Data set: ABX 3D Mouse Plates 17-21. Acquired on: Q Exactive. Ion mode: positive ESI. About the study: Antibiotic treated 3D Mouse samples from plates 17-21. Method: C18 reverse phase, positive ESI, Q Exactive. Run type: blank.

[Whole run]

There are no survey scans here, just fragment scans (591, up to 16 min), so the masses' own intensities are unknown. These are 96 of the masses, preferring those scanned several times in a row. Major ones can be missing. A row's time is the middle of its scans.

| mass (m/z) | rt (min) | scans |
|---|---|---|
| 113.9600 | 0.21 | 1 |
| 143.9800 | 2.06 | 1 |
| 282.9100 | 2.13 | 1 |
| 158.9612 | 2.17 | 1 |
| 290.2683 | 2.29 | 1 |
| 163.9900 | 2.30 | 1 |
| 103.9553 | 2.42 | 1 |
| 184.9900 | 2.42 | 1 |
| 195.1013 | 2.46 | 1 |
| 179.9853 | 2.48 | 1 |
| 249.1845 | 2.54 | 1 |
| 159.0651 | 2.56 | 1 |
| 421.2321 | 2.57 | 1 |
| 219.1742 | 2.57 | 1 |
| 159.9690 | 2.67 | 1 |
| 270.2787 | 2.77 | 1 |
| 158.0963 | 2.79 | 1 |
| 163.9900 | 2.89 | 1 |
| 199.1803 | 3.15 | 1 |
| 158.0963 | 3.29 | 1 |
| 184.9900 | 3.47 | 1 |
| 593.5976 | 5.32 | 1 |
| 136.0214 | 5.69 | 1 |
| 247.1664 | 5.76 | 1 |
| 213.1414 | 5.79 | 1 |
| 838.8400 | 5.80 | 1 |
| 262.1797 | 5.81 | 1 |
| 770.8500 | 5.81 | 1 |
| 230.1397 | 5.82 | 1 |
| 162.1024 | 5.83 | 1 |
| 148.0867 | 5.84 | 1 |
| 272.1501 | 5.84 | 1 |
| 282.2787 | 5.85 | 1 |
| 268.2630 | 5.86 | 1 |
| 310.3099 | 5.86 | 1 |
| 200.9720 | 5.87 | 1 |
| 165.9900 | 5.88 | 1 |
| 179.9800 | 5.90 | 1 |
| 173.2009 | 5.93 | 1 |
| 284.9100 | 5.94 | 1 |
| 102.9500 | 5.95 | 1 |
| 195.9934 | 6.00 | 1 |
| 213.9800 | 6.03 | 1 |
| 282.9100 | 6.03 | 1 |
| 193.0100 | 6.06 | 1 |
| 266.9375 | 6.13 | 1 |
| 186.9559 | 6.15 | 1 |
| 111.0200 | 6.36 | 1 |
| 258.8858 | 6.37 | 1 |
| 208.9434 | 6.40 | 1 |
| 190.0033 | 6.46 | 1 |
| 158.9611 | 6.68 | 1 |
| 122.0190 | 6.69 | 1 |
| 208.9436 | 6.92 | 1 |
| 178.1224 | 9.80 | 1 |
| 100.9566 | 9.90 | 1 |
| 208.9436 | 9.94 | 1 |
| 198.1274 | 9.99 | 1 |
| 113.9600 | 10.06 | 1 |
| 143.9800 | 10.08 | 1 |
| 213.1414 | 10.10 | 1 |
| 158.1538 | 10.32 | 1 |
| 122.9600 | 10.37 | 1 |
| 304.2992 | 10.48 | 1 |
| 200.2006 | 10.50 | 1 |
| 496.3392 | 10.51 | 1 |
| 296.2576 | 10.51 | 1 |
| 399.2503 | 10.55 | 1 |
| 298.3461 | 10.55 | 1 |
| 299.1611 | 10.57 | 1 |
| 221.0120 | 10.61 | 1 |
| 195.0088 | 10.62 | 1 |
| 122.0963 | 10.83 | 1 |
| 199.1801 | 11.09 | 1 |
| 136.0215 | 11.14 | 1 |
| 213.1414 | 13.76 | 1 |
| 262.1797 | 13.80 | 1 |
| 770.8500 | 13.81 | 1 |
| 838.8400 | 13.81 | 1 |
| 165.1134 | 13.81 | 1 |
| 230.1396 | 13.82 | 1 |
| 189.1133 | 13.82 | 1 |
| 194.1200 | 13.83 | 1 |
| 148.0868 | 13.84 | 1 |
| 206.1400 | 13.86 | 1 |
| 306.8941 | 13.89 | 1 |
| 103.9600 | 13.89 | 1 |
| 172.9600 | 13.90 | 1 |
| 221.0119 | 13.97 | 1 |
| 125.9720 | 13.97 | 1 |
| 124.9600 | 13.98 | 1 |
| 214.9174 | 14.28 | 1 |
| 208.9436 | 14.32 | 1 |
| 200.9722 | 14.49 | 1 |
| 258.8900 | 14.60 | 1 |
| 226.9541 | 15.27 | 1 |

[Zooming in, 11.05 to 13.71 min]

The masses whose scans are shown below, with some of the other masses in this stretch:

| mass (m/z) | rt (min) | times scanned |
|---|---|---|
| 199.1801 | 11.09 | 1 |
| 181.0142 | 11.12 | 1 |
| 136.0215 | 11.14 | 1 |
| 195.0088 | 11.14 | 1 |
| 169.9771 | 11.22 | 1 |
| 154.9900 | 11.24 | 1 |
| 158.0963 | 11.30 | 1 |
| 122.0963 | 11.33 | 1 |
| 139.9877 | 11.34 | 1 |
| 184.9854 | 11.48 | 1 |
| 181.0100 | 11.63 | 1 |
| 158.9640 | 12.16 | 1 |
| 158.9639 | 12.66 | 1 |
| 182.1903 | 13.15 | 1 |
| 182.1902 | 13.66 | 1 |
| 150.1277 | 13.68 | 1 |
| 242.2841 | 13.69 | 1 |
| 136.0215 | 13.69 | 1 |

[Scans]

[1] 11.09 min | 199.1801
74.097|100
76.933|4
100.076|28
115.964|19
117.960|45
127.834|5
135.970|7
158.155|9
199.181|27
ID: Assigned ions: 158.155 C9H20NO+, 100.076 C5H10NO+, 74.097 C4H12N+. Likely formula C11H22N2O ([M+H]+, ion C11H23N2O+). Confidence 0.76.
Ranked candidates for C11H22N2O [M+H]+:
  3-cyclohexyl-1,1-diethylurea, CCN(CC)C(=O)NC1CCCCC1: 0.32
  other: 0.68

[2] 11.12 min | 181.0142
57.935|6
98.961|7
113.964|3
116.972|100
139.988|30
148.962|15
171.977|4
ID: Likely inorganic or metal-containing ion. Confidence 0.80.

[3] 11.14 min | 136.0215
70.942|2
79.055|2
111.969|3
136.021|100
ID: Best ion formula, uncertain: C7H6NS+.

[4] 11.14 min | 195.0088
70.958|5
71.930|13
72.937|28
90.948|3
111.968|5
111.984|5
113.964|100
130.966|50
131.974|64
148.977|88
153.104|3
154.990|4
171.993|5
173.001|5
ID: Likely inorganic or metal-containing ion. Confidence 0.80.

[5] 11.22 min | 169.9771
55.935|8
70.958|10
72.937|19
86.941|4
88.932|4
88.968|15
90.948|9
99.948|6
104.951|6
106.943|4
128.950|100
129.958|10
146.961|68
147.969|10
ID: Likely inorganic or metal-containing ion. Confidence 0.80.

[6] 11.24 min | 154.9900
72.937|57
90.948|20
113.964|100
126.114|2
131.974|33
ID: Likely inorganic or metal-containing ion. Confidence 0.80.

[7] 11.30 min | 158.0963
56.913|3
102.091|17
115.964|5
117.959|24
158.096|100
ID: Likely inorganic or metal-containing ion. This scan alone may not settle the call. Confidence 0.78.

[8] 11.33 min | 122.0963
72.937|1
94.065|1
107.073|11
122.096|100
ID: Likely formula C8H11N ([M+H]+, ion C8H12N+). Confidence 0.98.
Ranked candidates for C8H11N [M+H]+:
  N,N-Dimethylaniline, CN(C)c1ccccc1: 0.48
  2,4,6-Trimethylpyridine, Cc1cc(C)nc(C)c1: 0.08
  2-Ethyl-5-methylpyridine, CCc1ccc(C)cn1: 0.07
  other: 0.37

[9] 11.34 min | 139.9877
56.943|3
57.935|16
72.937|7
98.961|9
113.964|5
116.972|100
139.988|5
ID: Likely inorganic or metal-containing ion. Confidence 0.80.

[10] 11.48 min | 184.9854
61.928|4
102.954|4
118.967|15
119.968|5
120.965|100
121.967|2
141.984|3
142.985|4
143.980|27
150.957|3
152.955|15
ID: Likely inorganic or metal-containing ion. Confidence 0.80.

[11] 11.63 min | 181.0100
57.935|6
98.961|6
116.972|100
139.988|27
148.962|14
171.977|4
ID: Likely inorganic or metal-containing ion. Confidence 0.80.

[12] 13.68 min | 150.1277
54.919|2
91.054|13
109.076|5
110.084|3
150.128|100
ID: The ion is C10H16N+. Confidence 1.00. Likely class: Benzene and substituted derivatives.

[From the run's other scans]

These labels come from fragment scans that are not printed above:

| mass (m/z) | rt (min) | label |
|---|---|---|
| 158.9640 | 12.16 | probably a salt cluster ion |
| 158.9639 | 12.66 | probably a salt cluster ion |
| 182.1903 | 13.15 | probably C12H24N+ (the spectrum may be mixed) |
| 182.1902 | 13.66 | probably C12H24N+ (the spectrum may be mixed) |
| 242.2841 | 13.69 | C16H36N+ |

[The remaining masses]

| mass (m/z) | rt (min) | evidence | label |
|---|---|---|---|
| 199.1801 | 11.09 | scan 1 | probably C11H22N2O [M+H]+ |
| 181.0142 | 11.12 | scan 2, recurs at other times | probably an inorganic or metal-containing ion (perhaps background, or a peak's tail) |
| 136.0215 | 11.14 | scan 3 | tentatively C7H6NS+ |
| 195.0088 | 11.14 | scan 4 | probably an inorganic or metal-containing ion |
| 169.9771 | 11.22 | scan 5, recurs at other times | probably an inorganic or metal-containing ion (perhaps background, or a peak's tail) |
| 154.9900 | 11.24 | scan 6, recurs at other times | probably an inorganic or metal-containing ion (perhaps background, or a peak's tail) |
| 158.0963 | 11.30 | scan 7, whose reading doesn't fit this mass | not assigned |
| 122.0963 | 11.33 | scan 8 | probably C8H11N [M+H]+ |
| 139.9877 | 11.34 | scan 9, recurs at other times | probably an inorganic or metal-containing ion (perhaps background, or a peak's tail) |
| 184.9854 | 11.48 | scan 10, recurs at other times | probably an inorganic or metal-containing ion (perhaps background, or a peak's tail) |
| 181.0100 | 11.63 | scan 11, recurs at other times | probably an inorganic or metal-containing ion (perhaps background, or a peak's tail) |
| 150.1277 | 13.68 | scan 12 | C10H16N+ |
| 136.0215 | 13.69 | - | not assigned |